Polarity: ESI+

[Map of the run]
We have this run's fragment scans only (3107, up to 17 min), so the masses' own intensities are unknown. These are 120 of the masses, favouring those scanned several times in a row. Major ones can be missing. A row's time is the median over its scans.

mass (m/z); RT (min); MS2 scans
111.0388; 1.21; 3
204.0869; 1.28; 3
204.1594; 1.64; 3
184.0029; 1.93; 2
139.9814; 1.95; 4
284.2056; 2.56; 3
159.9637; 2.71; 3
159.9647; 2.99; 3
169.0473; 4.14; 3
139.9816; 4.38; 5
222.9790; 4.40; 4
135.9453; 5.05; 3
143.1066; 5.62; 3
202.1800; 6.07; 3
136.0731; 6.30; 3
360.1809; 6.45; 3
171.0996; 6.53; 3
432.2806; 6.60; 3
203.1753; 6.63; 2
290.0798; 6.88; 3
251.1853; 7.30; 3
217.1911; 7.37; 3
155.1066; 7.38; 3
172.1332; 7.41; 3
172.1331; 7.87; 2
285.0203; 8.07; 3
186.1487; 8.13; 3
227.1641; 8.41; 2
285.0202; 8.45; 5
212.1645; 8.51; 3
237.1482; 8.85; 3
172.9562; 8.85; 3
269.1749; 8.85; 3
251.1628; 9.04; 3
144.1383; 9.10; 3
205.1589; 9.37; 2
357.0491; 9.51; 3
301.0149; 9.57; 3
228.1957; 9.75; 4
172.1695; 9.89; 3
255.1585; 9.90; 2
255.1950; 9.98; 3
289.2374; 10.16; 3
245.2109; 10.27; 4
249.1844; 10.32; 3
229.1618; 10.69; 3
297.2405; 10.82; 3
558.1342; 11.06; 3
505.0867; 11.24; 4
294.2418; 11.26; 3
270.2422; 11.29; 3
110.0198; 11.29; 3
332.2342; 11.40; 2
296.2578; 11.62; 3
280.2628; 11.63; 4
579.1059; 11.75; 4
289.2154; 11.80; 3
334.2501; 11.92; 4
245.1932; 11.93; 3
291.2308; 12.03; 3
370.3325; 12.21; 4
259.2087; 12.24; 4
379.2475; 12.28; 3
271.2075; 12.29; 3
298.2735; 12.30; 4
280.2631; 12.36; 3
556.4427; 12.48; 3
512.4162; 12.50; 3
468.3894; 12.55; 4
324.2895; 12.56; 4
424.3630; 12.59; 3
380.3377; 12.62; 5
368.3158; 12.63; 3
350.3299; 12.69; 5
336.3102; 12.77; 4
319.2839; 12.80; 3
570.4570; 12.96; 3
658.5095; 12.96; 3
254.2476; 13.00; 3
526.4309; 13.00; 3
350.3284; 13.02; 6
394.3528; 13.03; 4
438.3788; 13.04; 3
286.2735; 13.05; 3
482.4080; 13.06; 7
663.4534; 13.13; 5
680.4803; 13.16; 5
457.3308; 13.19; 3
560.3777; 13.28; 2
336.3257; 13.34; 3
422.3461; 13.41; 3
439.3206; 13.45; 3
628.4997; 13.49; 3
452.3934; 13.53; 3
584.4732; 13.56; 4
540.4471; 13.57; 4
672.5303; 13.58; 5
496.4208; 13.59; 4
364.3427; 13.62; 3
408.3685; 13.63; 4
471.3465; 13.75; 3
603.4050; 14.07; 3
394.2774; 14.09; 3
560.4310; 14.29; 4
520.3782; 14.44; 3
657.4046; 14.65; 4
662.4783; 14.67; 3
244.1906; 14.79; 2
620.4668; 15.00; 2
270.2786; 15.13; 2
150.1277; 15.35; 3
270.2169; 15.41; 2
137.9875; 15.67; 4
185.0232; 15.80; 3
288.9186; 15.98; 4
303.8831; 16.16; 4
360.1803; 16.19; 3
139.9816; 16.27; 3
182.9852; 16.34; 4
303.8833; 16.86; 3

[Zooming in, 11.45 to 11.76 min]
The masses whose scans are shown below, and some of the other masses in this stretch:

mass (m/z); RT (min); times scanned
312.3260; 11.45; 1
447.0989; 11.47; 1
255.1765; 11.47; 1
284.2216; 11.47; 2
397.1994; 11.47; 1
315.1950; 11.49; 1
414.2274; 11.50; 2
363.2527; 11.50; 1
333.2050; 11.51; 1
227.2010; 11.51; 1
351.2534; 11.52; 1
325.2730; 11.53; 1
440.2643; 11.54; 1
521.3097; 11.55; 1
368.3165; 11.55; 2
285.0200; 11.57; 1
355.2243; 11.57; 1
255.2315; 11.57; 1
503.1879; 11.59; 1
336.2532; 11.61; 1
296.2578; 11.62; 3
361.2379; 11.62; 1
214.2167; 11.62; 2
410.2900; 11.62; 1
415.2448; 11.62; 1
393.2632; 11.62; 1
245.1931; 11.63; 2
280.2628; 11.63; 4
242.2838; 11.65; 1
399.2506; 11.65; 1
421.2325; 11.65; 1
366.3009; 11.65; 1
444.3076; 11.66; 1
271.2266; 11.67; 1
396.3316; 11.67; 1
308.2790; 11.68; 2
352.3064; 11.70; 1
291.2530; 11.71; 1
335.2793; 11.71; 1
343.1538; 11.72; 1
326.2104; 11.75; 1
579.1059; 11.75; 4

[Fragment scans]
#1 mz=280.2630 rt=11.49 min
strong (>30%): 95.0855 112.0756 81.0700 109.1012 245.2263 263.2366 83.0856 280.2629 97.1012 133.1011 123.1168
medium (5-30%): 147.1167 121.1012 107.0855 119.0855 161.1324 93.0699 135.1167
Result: The ion is C18H34NO+. Confidence 1.00. Class: Fatty Acyls.
Peak assignments:
81.0700 C6H9+
83.0856 C6H11+
93.0699 C7H9+
95.0855 C7H11+
97.1012 C7H13+
107.0855 C8H11+
109.1012 C8H13+
112.0756 C6H10NO+
119.0855 C9H11+
121.1012 C9H13+
123.1168 C9H15+
133.1011 C10H13+
135.1167 C10H15+
147.1167 C11H15+
245.2263 C18H29+ loss of H2O + NH3
263.2366 C18H31O+ loss of NH3
280.2629 C18H34NO+ precursor

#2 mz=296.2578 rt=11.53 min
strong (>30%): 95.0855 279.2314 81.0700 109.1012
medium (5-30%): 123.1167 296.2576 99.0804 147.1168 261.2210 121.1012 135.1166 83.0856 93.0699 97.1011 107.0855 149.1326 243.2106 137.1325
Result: The ion is C18H34NO2+. Confidence 1.00.
Peak assignments:
81.0700 C6H9+
83.0856 C6H11+
93.0699 C7H9+
95.0855 C7H11+
97.1011 C7H13+
99.0804 C6H11O+
107.0855 C8H11+
109.1012 C8H13+
121.1012 C9H13+
123.1167 C9H15+
135.1166 C10H15+
137.1325 C10H17+
147.1168 C11H15+
149.1326 C11H17+
243.2106 C18H27+ loss of 2 H2O + NH3
261.2210 C18H29O+ loss of H2O + NH3
279.2314 C18H31O2+ loss of NH3
296.2576 C18H34NO2+ precursor

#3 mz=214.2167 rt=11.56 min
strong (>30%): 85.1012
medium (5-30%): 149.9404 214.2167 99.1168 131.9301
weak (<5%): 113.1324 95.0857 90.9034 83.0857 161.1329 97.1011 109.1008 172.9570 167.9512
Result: The ion is C13H28NO+. Confidence 0.97.
Peak assignments:
85.1012 C6H13+
99.1168 C7H15+
214.2167 C13H28NO+ precursor

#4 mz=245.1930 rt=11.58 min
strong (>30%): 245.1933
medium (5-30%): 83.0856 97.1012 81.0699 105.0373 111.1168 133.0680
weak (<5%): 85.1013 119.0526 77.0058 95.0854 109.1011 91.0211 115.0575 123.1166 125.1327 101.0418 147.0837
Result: Ion C14H29OS+, likely [M+H]+ of C14H28OS; structure open. Confidence 0.89.
Peak assignments:
77.0058 C2H5OS+
81.0699 C6H9+
83.0856 C6H11+
85.1013 C6H13+
91.0211 C3H7OS+
95.0854 C7H11+
97.1012 C7H13+
101.0418 C5H9S+
105.0373 C4H9OS+
109.1011 C8H13+
111.1168 C8H15+
115.0575 C6H11S+
119.0526 C5H11OS+
123.1166 C9H15+
125.1327 C9H17+
133.0680 C6H13OS+
147.0837 C7H15OS+ loss of C7H14
245.1933 C14H29OS+ precursor

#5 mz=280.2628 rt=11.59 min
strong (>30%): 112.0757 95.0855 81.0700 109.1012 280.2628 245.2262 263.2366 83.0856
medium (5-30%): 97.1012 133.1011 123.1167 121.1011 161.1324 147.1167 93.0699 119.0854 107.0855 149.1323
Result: The ion is C18H34NO+. Confidence 1.00. Class: Fatty Acyls.
Peak assignments:
81.0700 C6H9+
83.0856 C6H11+
93.0699 C7H9+
95.0855 C7H11+
97.1012 C7H13+
107.0855 C8H11+
109.1012 C8H13+
112.0757 C6H10NO+
119.0854 C9H11+
121.1011 C9H13+
123.1167 C9H15+
133.1011 C10H13+
147.1167 C11H15+
149.1323 C11H17+
245.2262 C18H29+ loss of H2O + NH3
263.2366 C18H31O+ loss of NH3
280.2628 C18H34NO+ precursor

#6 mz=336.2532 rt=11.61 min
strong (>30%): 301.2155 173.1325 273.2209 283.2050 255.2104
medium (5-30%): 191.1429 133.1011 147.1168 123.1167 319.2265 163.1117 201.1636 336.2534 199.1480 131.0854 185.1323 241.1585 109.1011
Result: The ion is C20H34NO3+. Confidence 1.00. Class: Prenol lipids.
Peak assignments:
109.1011 C8H13+
123.1167 C9H15+
131.0854 C10H11+
133.1011 C10H13+
147.1168 C11H15+
163.1117 C11H15O+
173.1325 C13H17+
191.1429 C13H19O+
201.1636 C15H21+
241.1585 C17H21O+
255.2104 C19H27+
273.2209 C19H29O+ loss of CH5NO2
283.2050 C20H27O+ loss of 2 H2O + NH3
301.2155 C20H29O2+ loss of H2O + NH3
319.2265 C20H31O3+ loss of NH3
336.2534 C20H34NO3+ precursor

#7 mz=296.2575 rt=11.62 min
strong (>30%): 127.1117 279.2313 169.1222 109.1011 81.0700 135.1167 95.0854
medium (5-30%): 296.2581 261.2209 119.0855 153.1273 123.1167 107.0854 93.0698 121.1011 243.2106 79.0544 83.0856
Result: The ion is C18H34NO2+. Confidence 0.98.
Peak assignments:
79.0544 C6H7+
81.0700 C6H9+
83.0856 C6H11+
93.0698 C7H9+
95.0854 C7H11+
107.0854 C8H11+
109.1011 C8H13+
119.0855 C9H11+
121.1011 C9H13+
123.1167 C9H15+
127.1117 C8H15O+
135.1167 C10H15+
153.1273 C10H17O+
169.1222 C10H17O2+
243.2106 C18H27+ loss of 2 H2O + NH3
261.2209 C18H29O+ loss of H2O + NH3
279.2313 C18H31O2+ loss of NH3
296.2581 C18H34NO2+ precursor

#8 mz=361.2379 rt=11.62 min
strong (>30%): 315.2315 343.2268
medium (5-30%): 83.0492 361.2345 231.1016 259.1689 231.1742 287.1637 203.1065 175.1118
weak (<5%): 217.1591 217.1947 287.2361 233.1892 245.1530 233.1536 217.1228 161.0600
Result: The ion is C22H33O4+. Confidence 0.99.
Peak assignments:
83.0492 C5H7O+
175.1118 C12H15O+
203.1065 C13H15O2+
231.1016 C14H15O3+
231.1742 C16H23O+
259.1689 C17H23O2+
287.1637 C18H23O3+ loss of C4H10O
315.2315 C21H31O2+ loss of CH2O2
343.2268 C22H31O3+ loss of H2O
361.2345 C22H33O4+ precursor

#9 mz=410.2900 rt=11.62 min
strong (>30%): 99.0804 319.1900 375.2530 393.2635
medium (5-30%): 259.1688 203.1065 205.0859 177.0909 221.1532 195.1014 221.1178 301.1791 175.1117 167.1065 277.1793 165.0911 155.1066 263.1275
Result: Ion C23H40NO5+, likely [M+NH4]+ of C23H36O5; structure open. Confidence 0.85.
Peak assignments:
99.0804 C6H11O+
155.1066 C9H15O2+
165.0911 C10H13O2+
167.1065 C10H15O2+
175.1117 C12H15O+
177.0909 C11H13O2+
195.1014 C11H15O3+
203.1065 C13H15O2+
205.0859 C12H13O3+
221.1178 C13H17O3+
221.1532 C14H21O2+
277.1793 C17H25O3+
375.2530 C23H35O4+ loss of H2O + NH3
393.2635 C23H37O5+ loss of NH3

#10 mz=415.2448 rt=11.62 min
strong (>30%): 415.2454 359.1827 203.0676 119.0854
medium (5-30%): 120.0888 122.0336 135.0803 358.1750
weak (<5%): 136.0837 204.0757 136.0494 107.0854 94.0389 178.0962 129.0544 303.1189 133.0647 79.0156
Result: Appears at about the same time as scan 9, and the two masses fit one molecule, C23H36O5, as [M+NH4]+ there and [M+Na]+ here. The ion is then C23H36NaO5+.
Peak assignments:
107.0854 C8H11+
119.0854 C9H11+
135.0803 C9H11O+
203.0676 C10H12NaO3+
358.1750 C19H27NaO5+•
359.1827 C19H28NaO5+ loss of C4H8
415.2454 C23H36NaO5+ precursor

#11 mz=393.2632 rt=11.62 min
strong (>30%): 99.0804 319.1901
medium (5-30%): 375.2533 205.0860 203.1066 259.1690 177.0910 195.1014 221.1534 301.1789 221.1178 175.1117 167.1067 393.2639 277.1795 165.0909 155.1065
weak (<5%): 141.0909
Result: Comes out with scan 9, and together they fit one molecule, C23H36O5, as [M+NH4]+ there and [M+H]+ here. So this ion is probably C23H37O5+.
Peak assignments:
99.0804 C6H11O+
141.0909 C8H13O2+
155.1065 C9H15O2+
165.0909 C10H13O2+
167.1067 C10H15O2+
175.1117 C12H15O+
177.0910 C11H13O2+
195.1014 C11H15O3+
203.1066 C13H15O2+
205.0860 C12H13O3+
221.1178 C13H17O3+
221.1534 C14H21O2+
259.1690 C17H23O2+
277.1795 C17H25O3+
319.1901 C19H27O4+ loss of C4H10O
375.2533 C23H35O4+ loss of H2O
393.2639 C23H37O5+ precursor

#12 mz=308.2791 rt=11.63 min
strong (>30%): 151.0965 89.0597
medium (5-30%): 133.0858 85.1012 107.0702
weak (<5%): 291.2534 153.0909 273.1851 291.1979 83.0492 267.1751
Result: Tentatively 2-[2-(2-decoxyethoxy)ethoxy]ethanol, CCCCCCCCCCOCCOCCOCCO or a related isomer (C16H34O4, [M+NH4]+). Confidence 0.56. Class: Organooxygen compounds.
Peak assignments:
85.1012 C6H13+
107.0702 C4H11O3+
151.0965 C6H15O4+

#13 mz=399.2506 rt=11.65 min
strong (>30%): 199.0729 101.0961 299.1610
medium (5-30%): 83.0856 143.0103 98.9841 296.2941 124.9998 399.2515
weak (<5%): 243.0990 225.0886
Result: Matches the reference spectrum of Tri(butoxyethyl)phosphate. Formula C18H39O7P, ion [M+H]+, structure O(CCCC)CCOP(=O)(OCCOCCCC)OCCOCCCC.
Peak assignments:
83.0856 C6H11+
98.9841 H4O4P+
101.0961 C6H13O+ (*CCOCCCC)
124.9998 C2H6O4P+
143.0103 C2H8O5P+
199.0729 C6H16O5P+
225.0886 C8H18O5P+
243.0990 C8H20O6P+
299.1610 C12H28O6P+ (*OP(=O)(OCCOCCCC)OCCOCCCC)
399.2515 C18H40O7P+ precursor

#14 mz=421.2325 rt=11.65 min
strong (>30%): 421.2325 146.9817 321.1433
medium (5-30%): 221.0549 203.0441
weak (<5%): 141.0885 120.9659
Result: Elutes with scan 13, and together they fit one molecule, C18H39O7P, as [M+H]+ there and [M+Na]+ here. That would make the ion C18H39NaO7P+.
Peak assignments:
141.0885 C6H14NaO2+
146.9817 C2H5NaO4P+
203.0441 C6H13NaO4P+
221.0549 C6H15NaO5P+
321.1433 C12H27NaO6P+
421.2325 C18H39NaO7P+ precursor
Structure candidates for C18H39O7P [M+Na]+, most likely first:
Tri(butoxyethyl)phosphate, CCCCOCCOP(=O)(OCCOCCCC)OCCOCCCC, p=17%
none of these, p=83%

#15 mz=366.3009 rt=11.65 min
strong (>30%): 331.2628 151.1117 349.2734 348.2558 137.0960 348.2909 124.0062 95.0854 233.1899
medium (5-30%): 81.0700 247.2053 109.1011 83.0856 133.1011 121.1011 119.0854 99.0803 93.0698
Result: Best ion formula, uncertain: C22H40NO3+. Confidence 0.72.
Peak assignments:
81.0700 C6H9+
83.0856 C6H11+
93.0698 C7H9+
95.0854 C7H11+
99.0803 C6H11O+
109.1011 C8H13+
119.0854 C9H11+
121.1011 C9H13+
133.1011 C10H13+
137.0960 C9H13O+
151.1117 C10H15O+
233.1899 C16H25O+
247.2053 C17H27O+
331.2628 C22H35O2+ loss of H2O + NH3
348.2909 C22H38NO2+ loss of H2O
349.2734 C22H37O3+ loss of NH3

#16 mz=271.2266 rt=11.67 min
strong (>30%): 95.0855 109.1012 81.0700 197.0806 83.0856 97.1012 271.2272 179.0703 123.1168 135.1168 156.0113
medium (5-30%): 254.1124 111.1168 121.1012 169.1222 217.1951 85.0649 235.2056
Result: The ion is C16H31O3+. Confidence 0.97.
Peak assignments:
81.0700 C6H9+
83.0856 C6H11+
85.0649 C5H9O+
95.0855 C7H11+
97.1012 C7H13+
109.1012 C8H13+
111.1168 C8H15+
121.1012 C9H13+
123.1168 C9H15+
135.1168 C10H15+
169.1222 C10H17O2+
217.1951 C16H25+ loss of 3 H2O
235.2056 C16H27O+ loss of 2 H2O
271.2272 C16H31O3+ precursor

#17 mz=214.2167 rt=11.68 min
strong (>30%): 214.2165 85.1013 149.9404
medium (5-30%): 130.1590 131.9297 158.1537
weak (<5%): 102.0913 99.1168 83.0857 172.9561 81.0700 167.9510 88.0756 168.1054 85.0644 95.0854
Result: Ion C13H28NO+, likely [M+H]+ of C13H27NO; structure open. Confidence 0.87.
Peak assignments:
85.1013 C6H13+
102.0913 C5H12NO+
130.1590 C8H20N+ loss of C5H8O
158.1537 C9H20NO+ loss of C4H8
214.2165 C13H28NO+ precursor

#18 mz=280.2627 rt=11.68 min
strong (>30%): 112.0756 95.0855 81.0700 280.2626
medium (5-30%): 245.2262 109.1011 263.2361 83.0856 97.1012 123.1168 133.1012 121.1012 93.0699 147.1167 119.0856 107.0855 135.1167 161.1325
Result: The ion is C18H34NO+. Confidence 0.99.
Peak assignments:
81.0700 C6H9+
83.0856 C6H11+
93.0699 C7H9+
95.0855 C7H11+
97.1012 C7H13+
107.0855 C8H11+
109.1011 C8H13+
112.0756 C6H10NO+
119.0856 C9H11+
121.1012 C9H13+
123.1168 C9H15+
133.1012 C10H13+
135.1167 C10H15+
147.1167 C11H15+
245.2262 C18H29+ loss of H2O + NH3
263.2361 C18H31O+ loss of NH3
280.2626 C18H34NO+ precursor

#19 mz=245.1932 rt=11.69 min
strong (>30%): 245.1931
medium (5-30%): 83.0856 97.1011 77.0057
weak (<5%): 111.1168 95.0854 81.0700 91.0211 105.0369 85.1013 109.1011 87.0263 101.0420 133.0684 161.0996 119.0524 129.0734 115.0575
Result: Ion C14H29OS+, likely [M+H]+ of C14H28OS; structure open. Confidence 0.90.
Peak assignments:
77.0057 C2H5OS+
81.0700 C6H9+
83.0856 C6H11+
85.1013 C6H13+
87.0263 C4H7S+
91.0211 C3H7OS+
95.0854 C7H11+
97.1011 C7H13+
101.0420 C5H9S+
105.0369 C4H9OS+
109.1011 C8H13+
111.1168 C8H15+
115.0575 C6H11S+
119.0524 C5H11OS+
129.0734 C7H13S+
133.0684 C6H13OS+
161.0996 C8H17OS+ loss of C6H12
245.1931 C14H29OS+ precursor

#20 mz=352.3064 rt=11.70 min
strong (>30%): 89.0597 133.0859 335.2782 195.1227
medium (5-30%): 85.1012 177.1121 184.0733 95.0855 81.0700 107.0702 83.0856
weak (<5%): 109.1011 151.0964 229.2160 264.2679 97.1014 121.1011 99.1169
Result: Ion C18H42NO5+, likely [M+NH4]+ of C18H38O5; structure open. Confidence 0.97.
Peak assignments:
81.0700 C6H9+
83.0856 C6H11+
85.1012 C6H13+
95.0855 C7H11+
107.0702 C4H11O3+
109.1011 C8H13+
151.0964 C6H15O4+
195.1227 C8H19O5+
335.2782 C18H39O5+ loss of NH3
Structure candidates for C18H38O5 [M+NH4]+, most likely first:
2-[2-[2-(2-decoxyethoxy)ethoxy]ethoxy]ethanol, CCCCCCCCCCOCCOCCOCCOCCO, p=37%
2-[2-[2-[2-(8-methylnonoxy)ethoxy]ethoxy]ethoxy]ethanol, CC(C)CCCCCCCOCCOCCOCCOCCO, p=5%
none of these, p=58%

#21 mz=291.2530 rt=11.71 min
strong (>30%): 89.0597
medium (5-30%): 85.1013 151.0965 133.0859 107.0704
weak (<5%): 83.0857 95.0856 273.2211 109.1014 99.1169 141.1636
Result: Appears at about the same time as scan 12, and together they fit one molecule, C16H34O4, as [M+NH4]+ there and [M+H]+ here. So this ion is probably C16H35O4+.
Peak assignments:
85.1013 C6H13+
107.0704 C4H11O3+
151.0965 C6H15O4+

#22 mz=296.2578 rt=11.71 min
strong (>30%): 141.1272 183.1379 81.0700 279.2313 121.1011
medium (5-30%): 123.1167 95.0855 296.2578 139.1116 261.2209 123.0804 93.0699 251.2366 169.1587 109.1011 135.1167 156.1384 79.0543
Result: The ion is C18H34NO2+. Confidence 1.00.
Peak assignments:
79.0543 C6H7+
81.0700 C6H9+
93.0699 C7H9+
95.0855 C7H11+
109.1011 C8H13+
121.1011 C9H13+
123.0804 C8H11O+
123.1167 C9H15+
135.1167 C10H15+
139.1116 C9H15O+
141.1272 C9H17O+
156.1384 C9H18NO+
169.1587 C11H21O+
183.1379 C11H19O2+
251.2366 C17H31O+ loss of CH3NO
261.2209 C18H29O+ loss of H2O + NH3
279.2313 C18H31O2+ loss of NH3
296.2578 C18H34NO2+ precursor

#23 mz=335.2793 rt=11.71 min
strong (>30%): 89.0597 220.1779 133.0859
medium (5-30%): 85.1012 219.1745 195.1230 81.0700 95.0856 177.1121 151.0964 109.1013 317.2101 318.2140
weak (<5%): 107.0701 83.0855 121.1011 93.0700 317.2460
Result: Elutes with scan 20, and together they fit one molecule, C18H38O5, as [M+NH4]+ there and [M+H]+ here. That would make the ion C18H39O5+.
Peak assignments:
81.0700 C6H9+
85.1012 C6H13+
95.0856 C7H11+
107.0701 C4H11O3+
109.1013 C8H13+
151.0964 C6H15O4+
195.1230 C8H19O5+
219.1745 C15H23O+

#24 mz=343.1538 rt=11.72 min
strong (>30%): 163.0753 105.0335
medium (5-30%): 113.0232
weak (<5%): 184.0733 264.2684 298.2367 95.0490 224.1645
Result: The ion is C20H23O5+. Confidence 1.00. Class: Benzene and substituted derivatives.
Peak assignments:
105.0335 C7H5O+
113.0232 C5H5O3+
163.0753 C10H11O2+

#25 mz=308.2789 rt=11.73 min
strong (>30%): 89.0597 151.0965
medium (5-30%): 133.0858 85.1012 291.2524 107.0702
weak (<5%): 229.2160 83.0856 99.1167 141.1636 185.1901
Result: Tentatively 2-[2-(2-decoxyethoxy)ethoxy]ethanol, CCCCCCCCCCOCCOCCOCCO or a related isomer (C16H34O4, [M+NH4]+). Confidence 0.56. Class: Organooxygen compounds.
Peak assignments:
85.1012 C6H13+
107.0702 C4H11O3+
151.0965 C6H15O4+
291.2524 C16H35O4+ loss of NH3

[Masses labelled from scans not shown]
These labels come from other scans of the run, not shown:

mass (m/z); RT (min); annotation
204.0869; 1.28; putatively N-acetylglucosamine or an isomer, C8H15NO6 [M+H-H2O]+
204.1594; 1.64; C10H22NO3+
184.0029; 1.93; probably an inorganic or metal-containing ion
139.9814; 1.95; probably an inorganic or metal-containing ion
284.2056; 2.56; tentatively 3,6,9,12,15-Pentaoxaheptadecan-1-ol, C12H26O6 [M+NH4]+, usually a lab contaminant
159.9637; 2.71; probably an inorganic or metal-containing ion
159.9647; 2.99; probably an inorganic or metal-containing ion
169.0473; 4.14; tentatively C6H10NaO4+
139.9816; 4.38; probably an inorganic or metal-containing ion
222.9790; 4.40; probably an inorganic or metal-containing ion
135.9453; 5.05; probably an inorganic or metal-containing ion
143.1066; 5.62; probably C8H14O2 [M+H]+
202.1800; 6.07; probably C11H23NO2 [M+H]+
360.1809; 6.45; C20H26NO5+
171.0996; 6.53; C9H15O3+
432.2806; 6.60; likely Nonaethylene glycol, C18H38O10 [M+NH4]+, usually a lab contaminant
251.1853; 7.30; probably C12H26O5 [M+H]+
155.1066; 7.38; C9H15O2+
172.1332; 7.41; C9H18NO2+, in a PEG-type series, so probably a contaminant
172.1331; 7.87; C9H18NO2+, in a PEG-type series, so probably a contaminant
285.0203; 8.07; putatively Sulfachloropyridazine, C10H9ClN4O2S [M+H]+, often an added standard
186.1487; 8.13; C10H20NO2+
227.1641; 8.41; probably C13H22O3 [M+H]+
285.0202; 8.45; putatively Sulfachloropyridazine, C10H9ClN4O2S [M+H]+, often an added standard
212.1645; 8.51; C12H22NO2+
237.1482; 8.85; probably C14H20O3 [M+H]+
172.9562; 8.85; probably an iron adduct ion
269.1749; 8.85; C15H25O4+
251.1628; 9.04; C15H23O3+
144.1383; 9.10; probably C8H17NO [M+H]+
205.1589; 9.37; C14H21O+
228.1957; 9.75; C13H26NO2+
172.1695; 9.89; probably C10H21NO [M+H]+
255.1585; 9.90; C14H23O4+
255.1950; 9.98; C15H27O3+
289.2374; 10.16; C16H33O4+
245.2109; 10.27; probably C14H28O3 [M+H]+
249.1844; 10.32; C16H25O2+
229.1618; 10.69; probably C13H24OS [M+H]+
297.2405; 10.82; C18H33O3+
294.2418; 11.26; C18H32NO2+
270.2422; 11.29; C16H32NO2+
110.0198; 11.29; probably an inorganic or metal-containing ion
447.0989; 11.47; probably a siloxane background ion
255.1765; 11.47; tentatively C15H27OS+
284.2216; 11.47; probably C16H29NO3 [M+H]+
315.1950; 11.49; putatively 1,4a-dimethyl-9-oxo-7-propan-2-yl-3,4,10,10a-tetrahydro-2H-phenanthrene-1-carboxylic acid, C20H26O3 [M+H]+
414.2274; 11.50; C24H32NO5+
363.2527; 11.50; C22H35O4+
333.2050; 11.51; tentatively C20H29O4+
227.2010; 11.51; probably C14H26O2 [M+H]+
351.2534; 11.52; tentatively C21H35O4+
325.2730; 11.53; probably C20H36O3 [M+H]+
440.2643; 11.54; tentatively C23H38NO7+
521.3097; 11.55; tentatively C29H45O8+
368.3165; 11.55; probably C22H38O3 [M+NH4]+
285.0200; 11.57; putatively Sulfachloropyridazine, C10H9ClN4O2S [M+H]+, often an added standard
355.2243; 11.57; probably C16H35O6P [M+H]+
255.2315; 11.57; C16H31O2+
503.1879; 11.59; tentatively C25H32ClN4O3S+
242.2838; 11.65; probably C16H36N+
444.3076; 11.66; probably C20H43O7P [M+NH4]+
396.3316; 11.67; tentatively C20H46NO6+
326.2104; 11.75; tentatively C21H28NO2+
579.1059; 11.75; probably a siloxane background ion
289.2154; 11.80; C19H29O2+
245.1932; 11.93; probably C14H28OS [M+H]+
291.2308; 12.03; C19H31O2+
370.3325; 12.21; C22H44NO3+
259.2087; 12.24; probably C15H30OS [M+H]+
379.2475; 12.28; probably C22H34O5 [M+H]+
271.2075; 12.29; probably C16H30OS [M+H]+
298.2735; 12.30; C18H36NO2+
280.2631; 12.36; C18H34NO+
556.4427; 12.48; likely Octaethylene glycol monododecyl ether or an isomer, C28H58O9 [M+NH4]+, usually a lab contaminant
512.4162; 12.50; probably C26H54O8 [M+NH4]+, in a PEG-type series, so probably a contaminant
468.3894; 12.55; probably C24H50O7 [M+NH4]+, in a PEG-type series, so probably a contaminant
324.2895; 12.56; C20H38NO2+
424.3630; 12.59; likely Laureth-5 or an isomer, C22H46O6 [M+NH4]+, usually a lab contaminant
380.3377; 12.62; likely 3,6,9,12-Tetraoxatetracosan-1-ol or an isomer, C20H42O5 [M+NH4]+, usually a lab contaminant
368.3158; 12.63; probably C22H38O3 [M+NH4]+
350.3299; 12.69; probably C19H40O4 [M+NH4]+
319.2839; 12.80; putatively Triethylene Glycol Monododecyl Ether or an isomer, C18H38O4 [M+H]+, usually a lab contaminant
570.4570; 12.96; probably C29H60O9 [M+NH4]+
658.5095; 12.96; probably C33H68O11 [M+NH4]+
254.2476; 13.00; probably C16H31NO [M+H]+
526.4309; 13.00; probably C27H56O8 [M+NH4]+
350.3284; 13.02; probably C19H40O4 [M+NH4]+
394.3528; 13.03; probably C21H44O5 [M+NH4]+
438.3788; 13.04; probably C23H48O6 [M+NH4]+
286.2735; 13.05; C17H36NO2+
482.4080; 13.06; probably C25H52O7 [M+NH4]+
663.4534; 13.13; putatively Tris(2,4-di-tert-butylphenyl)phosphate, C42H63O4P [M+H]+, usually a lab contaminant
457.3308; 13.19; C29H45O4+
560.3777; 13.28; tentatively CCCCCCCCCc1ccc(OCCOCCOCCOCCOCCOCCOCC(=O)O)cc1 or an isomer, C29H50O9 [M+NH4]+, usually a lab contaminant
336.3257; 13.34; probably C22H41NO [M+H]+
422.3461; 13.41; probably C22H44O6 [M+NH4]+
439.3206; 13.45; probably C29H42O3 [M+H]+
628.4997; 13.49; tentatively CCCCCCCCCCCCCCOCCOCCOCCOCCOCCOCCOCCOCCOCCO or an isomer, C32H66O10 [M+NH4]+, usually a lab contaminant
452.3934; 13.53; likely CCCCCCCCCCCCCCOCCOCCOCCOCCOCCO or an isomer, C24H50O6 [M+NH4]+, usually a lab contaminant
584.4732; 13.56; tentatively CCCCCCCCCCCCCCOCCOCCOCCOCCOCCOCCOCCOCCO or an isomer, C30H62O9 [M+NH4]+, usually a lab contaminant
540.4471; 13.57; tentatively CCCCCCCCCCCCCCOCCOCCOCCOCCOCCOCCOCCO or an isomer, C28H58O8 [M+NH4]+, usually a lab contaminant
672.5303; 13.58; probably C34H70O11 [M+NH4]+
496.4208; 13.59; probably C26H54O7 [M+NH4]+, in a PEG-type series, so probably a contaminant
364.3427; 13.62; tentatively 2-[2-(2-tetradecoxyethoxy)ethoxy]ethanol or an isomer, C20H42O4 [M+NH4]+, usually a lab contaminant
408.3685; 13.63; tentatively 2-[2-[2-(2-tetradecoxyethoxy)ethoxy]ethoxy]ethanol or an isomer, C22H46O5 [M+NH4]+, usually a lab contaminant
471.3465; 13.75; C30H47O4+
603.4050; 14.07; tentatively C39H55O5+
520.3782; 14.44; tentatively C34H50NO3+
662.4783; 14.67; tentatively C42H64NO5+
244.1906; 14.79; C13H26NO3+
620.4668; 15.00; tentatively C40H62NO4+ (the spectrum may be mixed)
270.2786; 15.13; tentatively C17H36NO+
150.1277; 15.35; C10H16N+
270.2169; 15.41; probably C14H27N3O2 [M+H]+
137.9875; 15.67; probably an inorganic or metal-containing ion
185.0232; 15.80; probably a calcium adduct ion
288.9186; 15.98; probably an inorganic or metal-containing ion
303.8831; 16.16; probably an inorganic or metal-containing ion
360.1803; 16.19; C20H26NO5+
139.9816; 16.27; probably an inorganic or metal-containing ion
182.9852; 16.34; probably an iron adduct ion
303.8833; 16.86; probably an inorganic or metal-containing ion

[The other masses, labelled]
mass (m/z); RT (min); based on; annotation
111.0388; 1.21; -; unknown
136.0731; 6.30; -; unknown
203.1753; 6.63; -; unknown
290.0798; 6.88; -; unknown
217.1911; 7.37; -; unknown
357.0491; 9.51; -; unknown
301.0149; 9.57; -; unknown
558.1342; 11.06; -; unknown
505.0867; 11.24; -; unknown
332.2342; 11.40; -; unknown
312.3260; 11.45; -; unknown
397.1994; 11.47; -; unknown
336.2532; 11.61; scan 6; C20H34NO3+
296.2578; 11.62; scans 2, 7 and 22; C18H34NO2+
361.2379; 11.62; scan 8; C22H33O4+
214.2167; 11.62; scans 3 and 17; probably C13H27NO [M+H]+
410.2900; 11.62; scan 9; probably C23H36O5 [M+NH4]+
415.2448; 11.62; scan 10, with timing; probably [M+Na]+ of the molecule that gives 410.2900 (C23H36O5)
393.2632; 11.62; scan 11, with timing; probably [M+H]+ of the molecule that gives 410.2900 (C23H36O5)
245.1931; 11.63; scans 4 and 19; probably C14H28OS [M+H]+
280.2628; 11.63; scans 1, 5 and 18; C18H34NO+
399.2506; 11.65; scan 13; putatively Tri(butoxyethyl)phosphate, C18H39O7P [M+H]+, usually a lab contaminant
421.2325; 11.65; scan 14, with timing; probably [M+Na]+ of the molecule that gives 399.2506 (putatively Tri(butoxyethyl)phosphate), usually a lab contaminant
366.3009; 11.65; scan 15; tentatively C22H40NO3+
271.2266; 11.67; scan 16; C16H31O3+
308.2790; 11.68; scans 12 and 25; tentatively 2-[2-(2-decoxyethoxy)ethoxy]ethanol or an isomer, C16H34O4 [M+NH4]+, usually a lab contaminant
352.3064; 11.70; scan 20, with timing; probably [M+NH4]+ of the molecule that gives 335.2793 (C18H38O5)
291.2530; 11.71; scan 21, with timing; probably [M+H]+ of the molecule that gives 308.2790 (tentatively 2-[2-(2-decoxyethoxy)ethoxy]ethanol or an isomer), usually a lab contaminant
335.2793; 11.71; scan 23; probably C18H38O5 [M+H]+
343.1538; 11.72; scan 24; C20H23O5+
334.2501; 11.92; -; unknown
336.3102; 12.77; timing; probably [M+NH4]+ of the molecule that gives 319.2839 (putatively Triethylene Glycol Monododecyl Ether or an isomer), usually a lab contaminant
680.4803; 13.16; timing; probably [M+NH4]+ of the molecule that gives 663.4534 (putatively Tris(2,4-di-tert-butylphenyl)phosphate), usually a lab contaminant
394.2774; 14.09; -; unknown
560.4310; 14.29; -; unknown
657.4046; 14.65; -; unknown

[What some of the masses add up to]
- At 11.62 min, 3 masses probably come from one molecule, C23H36O5: 410.2900 [M+NH4]+, 393.2632 [M+H]+ and 415.2448 [M+Na]+.
- At 11.65 min, 2 masses probably come from one molecule, putatively Tri(butoxyethyl)phosphate (C18H39O7P), usually a lab contaminant: 399.2506 [M+H]+ and 421.2325 [M+Na]+.
- At 11.68 min, 2 masses probably come from one molecule, tentatively 2-[2-(2-decoxyethoxy)ethoxy]ethanol or an isomer (C16H34O4), usually a lab contaminant: 308.2790 [M+NH4]+ and 291.2530 [M+H]+.
- At 11.71 min, 2 masses probably come from one molecule, C18H38O5: 335.2793 [M+H]+ and 352.3064 [M+NH4]+.
- At 12.80 min, 2 masses probably come from one molecule, putatively Triethylene Glycol Monododecyl Ether or an isomer (C18H38O4), usually a lab contaminant: 319.2839 [M+H]+ and 336.3102 [M+NH4]+.
- At 13.13 min, 2 masses probably come from one molecule, putatively Tris(2,4-di-tert-butylphenyl)phosphate (C42H63O4P), usually a lab contaminant: 663.4534 [M+H]+ and 680.4803 [M+NH4]+.